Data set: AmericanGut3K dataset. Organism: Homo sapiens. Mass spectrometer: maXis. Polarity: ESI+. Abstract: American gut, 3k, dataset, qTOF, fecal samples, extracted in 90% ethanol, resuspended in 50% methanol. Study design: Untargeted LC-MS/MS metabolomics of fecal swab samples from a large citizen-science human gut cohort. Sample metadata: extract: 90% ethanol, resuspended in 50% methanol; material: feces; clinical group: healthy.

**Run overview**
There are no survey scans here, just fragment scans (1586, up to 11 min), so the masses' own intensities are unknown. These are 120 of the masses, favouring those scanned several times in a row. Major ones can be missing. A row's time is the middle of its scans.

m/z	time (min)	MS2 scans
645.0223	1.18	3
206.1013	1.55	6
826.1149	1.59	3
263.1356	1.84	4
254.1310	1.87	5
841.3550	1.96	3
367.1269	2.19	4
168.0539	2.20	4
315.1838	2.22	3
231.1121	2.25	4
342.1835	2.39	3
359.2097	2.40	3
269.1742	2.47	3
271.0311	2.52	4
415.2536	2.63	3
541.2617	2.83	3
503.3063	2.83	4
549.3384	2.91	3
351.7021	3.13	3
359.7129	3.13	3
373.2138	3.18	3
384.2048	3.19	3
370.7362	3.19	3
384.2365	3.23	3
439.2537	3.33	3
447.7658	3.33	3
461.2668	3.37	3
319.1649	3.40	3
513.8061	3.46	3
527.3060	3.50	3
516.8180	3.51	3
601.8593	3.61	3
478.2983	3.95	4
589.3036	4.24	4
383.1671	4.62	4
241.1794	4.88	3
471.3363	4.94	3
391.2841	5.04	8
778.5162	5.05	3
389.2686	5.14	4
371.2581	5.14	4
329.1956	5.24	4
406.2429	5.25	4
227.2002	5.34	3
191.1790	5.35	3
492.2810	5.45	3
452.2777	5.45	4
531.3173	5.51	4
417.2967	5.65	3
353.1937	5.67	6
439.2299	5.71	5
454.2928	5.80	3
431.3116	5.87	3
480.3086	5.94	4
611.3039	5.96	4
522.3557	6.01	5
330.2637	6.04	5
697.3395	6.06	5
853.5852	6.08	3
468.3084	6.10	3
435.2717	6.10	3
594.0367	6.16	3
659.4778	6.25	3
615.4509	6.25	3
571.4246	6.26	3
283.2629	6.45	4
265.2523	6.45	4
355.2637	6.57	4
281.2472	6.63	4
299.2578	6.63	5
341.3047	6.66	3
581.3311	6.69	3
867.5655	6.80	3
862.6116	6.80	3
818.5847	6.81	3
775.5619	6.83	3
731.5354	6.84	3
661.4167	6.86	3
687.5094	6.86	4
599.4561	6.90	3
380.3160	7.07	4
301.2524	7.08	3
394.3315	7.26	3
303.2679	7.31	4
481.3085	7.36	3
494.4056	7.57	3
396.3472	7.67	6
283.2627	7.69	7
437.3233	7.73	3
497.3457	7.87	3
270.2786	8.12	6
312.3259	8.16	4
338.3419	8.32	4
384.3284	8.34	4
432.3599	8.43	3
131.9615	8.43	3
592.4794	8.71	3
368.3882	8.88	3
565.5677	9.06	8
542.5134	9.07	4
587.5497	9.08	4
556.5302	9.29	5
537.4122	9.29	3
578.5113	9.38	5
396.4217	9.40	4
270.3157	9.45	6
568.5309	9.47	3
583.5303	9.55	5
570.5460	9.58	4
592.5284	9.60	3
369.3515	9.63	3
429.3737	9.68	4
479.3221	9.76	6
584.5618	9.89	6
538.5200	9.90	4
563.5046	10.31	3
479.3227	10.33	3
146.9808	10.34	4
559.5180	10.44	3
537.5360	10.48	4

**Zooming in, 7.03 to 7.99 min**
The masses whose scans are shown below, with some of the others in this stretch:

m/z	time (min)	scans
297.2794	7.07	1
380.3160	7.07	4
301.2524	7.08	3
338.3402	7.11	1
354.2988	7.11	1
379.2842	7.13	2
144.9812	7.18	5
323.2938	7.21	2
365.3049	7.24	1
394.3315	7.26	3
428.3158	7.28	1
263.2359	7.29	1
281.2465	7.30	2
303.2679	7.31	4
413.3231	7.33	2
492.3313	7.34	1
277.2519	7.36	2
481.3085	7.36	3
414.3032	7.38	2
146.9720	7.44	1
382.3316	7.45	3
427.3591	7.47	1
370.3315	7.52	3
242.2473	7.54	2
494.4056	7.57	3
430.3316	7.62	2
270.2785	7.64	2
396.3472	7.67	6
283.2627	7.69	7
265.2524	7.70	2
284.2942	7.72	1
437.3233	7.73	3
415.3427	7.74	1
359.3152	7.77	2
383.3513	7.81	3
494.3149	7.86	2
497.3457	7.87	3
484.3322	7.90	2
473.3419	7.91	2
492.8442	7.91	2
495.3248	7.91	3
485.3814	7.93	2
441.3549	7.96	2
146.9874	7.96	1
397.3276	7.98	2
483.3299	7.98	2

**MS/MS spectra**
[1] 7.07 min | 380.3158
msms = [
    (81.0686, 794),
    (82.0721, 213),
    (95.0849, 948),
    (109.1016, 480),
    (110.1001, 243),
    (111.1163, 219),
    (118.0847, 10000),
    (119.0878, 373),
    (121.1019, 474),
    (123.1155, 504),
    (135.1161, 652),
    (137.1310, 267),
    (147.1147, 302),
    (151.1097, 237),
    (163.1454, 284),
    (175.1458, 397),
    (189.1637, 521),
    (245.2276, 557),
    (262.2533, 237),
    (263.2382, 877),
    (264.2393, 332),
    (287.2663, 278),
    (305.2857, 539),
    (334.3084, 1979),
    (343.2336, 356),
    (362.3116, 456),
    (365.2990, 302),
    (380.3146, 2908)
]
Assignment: Tentatively the lipid FA 18:2 amide of valine (C23H41NO3, [M+H]+). A better scan would help confirm this. Estimated probability 0.54.
Peaks: m/z 81.0686 C6H9+ | m/z 95.0849 C7H11+ | m/z 118.0847 C5H12NO2+ | m/z 123.1155 C9H15+ | m/z 135.1161 C10H15+ | m/z 334.3084 C22H40NO+ (loss of CH2O2) | m/z 380.3146 C23H42NO3+ (precursor)

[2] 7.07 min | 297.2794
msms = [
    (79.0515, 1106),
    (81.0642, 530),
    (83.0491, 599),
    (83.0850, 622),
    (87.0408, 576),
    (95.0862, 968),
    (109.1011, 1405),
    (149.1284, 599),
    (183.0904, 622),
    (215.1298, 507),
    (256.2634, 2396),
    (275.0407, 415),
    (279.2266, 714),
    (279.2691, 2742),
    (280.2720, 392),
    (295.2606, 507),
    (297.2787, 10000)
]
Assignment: The ion is C19H37O2+. A better scan would help confirm this.

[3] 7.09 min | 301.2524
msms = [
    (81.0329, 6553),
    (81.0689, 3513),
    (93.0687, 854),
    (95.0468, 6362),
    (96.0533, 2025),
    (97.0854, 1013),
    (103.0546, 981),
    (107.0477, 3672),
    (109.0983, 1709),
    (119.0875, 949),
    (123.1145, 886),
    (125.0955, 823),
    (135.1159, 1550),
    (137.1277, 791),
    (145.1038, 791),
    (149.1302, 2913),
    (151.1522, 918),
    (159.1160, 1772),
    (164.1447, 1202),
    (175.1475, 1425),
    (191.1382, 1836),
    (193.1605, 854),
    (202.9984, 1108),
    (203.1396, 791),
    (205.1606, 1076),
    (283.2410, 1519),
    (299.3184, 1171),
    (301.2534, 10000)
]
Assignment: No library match. Formula: undetermined. Precursor loses H2O to 283.2410. Small ions: 159.1160 C12H15+, 135.1159 C10H15+, 125.0955 C8H13O+, 93.0687 C7H9+, 81.0689 C6H9+, 81.0329 C5H5O+.

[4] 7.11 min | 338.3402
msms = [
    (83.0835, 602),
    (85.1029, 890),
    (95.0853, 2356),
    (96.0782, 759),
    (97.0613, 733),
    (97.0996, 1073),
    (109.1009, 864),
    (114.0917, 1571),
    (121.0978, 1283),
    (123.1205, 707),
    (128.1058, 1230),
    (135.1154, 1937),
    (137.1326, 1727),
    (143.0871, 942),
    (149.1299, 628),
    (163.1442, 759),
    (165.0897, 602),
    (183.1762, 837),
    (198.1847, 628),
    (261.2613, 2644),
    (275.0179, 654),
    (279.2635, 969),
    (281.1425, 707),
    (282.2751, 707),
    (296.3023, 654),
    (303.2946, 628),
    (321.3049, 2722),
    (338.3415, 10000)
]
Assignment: Tentative composition C22H44NO+. A better scan would help confirm this.

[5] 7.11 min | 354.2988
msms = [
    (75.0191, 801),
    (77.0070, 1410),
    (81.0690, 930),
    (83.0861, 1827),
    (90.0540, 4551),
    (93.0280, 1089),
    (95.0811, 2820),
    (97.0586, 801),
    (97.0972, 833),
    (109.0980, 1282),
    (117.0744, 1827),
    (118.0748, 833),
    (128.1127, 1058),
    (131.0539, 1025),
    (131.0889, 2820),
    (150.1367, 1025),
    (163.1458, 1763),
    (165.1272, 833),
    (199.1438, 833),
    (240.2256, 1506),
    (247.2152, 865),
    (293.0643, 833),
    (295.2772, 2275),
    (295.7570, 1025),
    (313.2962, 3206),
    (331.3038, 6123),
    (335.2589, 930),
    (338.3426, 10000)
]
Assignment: The ion is C21H40NO3+. A better scan would help confirm this. Much of the strong signal is not assigned to this ion.

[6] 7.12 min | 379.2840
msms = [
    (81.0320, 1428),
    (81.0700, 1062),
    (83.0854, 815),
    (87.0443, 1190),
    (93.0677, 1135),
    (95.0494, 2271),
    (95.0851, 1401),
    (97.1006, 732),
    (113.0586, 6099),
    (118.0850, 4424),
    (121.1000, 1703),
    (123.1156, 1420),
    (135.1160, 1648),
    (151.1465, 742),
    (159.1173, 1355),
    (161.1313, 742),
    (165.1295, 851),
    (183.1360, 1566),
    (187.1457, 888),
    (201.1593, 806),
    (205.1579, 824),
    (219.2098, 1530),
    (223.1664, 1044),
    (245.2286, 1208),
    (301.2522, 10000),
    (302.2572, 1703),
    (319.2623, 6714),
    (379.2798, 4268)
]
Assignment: C23H39O4+; most likely C23H38O4 as [M+H]+. No structure assigned. Estimated probability 0.83.
Chance of each structure for C23H38O4 [M+H]+: Persenone A, CCCCCC=CCC=CCCCCCC=CC(=O)CC(O)COC(C)=O 43% | something else 57%
Peaks: m/z 81.0320 C5H5O+ | m/z 81.0700 C6H9+ | m/z 83.0854 C6H11+ | m/z 87.0443 C4H7O2+ | m/z 95.0494 C6H7O+ | m/z 95.0851 C7H11+ | m/z 97.1006 C7H13+ | m/z 113.0586 C6H9O2+ | m/z 121.1000 C9H13+ | m/z 123.1156 C9H15+ | m/z 135.1160 C10H15+ | m/z 151.1465 C11H19+ | m/z 161.1313 C12H17+ | m/z 183.1360 C11H19O2+ | m/z 205.1579 C14H21O+ | m/z 219.2098 C16H27+ | m/z 319.2623 C21H35O2+ (loss of C2H4O2) | m/z 379.2798 C23H39O4+ (precursor)

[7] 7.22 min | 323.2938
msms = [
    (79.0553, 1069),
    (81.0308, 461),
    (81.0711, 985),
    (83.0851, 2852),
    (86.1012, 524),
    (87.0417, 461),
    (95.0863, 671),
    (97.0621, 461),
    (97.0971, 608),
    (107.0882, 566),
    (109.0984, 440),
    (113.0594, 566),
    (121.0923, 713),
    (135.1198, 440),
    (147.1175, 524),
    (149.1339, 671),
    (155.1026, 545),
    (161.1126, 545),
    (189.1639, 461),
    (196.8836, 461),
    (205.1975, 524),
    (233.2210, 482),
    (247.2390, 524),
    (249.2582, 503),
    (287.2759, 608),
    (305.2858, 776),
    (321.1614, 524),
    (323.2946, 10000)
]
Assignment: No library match. Formula: undetermined. Small ions: 113.0594 C6H9O2+, 83.0851 C6H11+.

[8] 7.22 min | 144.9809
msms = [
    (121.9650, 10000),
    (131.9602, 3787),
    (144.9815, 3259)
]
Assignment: Likely inorganic or metal-containing ion. Estimated probability 0.80.

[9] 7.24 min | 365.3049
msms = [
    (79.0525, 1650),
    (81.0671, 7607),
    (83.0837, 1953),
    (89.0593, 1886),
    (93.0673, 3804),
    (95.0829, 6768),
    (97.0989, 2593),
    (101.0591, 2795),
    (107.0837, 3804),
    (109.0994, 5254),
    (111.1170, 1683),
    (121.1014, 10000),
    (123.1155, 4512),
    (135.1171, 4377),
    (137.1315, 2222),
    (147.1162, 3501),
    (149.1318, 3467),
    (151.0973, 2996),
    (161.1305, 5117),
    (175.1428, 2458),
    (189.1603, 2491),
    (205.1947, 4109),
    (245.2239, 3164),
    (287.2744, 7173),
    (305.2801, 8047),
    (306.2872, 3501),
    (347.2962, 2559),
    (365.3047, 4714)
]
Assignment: The ion is C23H41O3+. A better scan would help confirm this.

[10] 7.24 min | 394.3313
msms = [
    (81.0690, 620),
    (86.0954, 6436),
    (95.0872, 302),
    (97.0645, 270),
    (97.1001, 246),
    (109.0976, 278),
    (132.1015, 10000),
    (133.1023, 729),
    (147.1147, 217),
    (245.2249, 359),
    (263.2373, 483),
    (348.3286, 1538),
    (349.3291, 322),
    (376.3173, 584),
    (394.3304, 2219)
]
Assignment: Tentatively the lipid FA 18:2 amide of leucine (C24H43NO3, [M+H]+). Estimated probability 0.65.
Peaks: m/z 81.0690 C6H9+ | m/z 86.0954 C5H12N+ | m/z 132.1015 C6H14NO2+ | m/z 376.3173 C24H42NO2+ (loss of H2O) | m/z 394.3304 C24H44NO3+ (precursor)

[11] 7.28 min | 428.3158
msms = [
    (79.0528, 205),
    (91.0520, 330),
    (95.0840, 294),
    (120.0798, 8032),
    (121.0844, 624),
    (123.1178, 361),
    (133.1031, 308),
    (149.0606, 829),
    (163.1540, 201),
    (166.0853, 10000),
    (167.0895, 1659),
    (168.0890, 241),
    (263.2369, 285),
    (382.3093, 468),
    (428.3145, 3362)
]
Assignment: Tentatively the lipid FA 18:2 amide of phenylalanine (C27H41NO3, [M+H]+). A better scan would help confirm this. Estimated probability 0.69.
Peaks: m/z 120.0798 C8H10N+ | m/z 166.0853 C9H12NO2+ | m/z 382.3093 C26H40NO+ (loss of CH2O2) | m/z 428.3145 C27H42NO3+ (precursor)

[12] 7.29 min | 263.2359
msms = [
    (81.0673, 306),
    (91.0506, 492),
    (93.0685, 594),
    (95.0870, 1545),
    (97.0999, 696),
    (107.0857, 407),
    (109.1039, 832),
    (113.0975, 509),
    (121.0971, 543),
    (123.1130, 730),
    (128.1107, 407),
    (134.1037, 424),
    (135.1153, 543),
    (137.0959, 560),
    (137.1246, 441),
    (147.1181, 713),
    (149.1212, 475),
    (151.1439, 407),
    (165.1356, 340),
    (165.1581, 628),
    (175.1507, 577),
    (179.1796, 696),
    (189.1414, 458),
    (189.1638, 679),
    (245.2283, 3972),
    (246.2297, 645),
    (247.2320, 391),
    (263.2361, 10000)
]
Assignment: The ion is C18H31O+. A better scan would help confirm this.

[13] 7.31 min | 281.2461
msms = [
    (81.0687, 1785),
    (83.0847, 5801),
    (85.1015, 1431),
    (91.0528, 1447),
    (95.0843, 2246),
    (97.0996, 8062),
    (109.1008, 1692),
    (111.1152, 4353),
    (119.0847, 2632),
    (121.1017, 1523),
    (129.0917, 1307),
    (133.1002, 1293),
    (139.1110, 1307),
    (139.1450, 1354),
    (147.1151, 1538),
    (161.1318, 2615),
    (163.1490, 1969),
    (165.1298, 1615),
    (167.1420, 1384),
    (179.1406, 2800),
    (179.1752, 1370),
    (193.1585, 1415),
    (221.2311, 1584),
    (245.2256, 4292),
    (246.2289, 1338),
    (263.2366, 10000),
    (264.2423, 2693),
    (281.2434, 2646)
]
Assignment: C18H33O2+; most likely C18H32O2 as [M+H]+. No structure assigned.

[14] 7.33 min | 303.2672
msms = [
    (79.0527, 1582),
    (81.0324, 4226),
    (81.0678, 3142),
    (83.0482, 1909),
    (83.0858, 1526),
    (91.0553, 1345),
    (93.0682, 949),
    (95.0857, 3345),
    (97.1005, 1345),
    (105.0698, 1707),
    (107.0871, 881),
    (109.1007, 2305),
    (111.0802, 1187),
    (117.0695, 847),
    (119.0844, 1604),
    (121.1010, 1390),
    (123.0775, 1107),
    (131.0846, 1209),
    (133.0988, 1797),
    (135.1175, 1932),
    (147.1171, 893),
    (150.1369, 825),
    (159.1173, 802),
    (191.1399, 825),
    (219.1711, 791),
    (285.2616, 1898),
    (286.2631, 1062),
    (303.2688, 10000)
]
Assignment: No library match. Formula: undetermined. Small ions: 131.0846 C10H11+, 121.1010 C9H13+, 119.0844 C9H11+, 117.0695 C9H9+, 111.0802 C7H11O+, 109.1007 C8H13+, 105.0698 C8H9+, 97.1005 C7H13+.

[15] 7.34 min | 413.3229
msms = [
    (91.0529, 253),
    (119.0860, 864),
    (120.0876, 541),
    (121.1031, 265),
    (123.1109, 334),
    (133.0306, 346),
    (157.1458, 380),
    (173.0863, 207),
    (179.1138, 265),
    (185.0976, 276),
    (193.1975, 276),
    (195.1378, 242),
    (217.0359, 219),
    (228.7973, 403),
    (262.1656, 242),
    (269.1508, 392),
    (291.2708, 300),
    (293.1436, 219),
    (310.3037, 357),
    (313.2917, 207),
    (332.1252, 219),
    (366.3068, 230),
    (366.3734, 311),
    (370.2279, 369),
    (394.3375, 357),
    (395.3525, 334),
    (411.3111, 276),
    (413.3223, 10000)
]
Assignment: Tentative composition C22H46NaO5+. Another ion of the same compound would help confirm this.

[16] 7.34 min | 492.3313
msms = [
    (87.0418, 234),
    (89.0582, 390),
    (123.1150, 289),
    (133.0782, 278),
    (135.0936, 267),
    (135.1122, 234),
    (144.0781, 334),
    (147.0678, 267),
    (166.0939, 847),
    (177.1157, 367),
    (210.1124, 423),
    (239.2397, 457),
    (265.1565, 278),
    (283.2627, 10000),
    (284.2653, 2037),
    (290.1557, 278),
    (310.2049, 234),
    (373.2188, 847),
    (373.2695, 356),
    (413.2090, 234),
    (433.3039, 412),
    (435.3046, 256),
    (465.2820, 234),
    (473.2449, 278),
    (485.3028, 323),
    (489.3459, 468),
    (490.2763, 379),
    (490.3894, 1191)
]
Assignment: Tentative composition C28H46NO6+. A better scan would help confirm this.

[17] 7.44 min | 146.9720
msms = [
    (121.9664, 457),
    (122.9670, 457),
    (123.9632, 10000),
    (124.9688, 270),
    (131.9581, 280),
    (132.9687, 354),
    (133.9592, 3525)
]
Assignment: Likely inorganic or metal-containing ion. Estimated probability 0.80.

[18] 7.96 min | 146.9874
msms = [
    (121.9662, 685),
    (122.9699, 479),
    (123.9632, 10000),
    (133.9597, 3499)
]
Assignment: Likely inorganic or metal-containing ion. Estimated probability 0.80.

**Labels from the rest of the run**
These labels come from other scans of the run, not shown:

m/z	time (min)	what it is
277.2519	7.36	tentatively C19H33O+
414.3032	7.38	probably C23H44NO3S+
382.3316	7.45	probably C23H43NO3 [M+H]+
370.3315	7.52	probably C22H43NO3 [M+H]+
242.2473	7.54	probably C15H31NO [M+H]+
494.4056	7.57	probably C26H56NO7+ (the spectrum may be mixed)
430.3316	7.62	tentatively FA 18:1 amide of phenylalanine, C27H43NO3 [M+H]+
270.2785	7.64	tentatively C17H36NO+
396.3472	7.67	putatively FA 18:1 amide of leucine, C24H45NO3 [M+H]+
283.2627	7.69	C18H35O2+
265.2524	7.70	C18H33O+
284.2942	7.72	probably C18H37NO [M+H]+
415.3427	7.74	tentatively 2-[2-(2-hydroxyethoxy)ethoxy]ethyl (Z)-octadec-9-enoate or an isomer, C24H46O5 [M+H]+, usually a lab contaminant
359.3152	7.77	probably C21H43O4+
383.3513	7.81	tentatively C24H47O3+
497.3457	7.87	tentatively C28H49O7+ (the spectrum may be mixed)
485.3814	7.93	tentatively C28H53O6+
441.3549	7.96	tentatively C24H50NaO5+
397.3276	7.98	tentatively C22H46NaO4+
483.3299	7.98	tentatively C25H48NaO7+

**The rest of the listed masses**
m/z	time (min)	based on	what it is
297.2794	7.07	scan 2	probably C19H37O2+
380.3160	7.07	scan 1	tentatively FA 18:2 amide of valine, C23H41NO3 [M+H]+
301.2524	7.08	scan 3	unknown
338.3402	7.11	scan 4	tentatively C22H44NO+
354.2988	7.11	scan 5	probably C21H40NO3+ (the spectrum may be mixed)
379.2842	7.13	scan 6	probably C23H38O4 [M+H]+
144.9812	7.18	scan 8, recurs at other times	probably an inorganic or metal-containing ion (perhaps background, or a peak's tail)
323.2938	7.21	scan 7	unknown
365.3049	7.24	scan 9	probably C23H41O3+
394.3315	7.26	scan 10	tentatively FA 18:2 amide of leucine, C24H43NO3 [M+H]+
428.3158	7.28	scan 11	tentatively FA 18:2 amide of phenylalanine, C27H41NO3 [M+H]+
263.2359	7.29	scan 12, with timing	probably [M+H-H2O]+ of the molecule that gives 281.2465 (C18H32O2)
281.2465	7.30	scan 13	probably C18H32O2 [M+H]+
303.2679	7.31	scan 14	unknown
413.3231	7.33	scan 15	tentatively C22H46NaO5+
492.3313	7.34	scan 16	tentatively C28H46NO6+
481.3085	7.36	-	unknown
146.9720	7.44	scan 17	probably an inorganic or metal-containing ion
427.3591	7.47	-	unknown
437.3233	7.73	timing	probably [M+Na]+ of the molecule that gives 415.3427 (C24H46O5), usually a lab contaminant
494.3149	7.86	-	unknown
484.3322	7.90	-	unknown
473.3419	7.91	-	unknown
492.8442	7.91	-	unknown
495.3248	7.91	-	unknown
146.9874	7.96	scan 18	probably an inorganic or metal-containing ion

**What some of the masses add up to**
- At 7.30 min, 2 masses probably come from one molecule, C18H32O2: 281.2465 [M+H]+ and 263.2359 [M+H-H2O]+.
- At 7.74 min, 2 masses probably come from one molecule, tentatively 2-[2-(2-hydroxyethoxy)ethoxy]ethyl (Z)-octadec-9-enoate or an isomer (C24H46O5), usually a lab contaminant: 415.3427 [M+H]+ and 437.3233 [M+Na]+.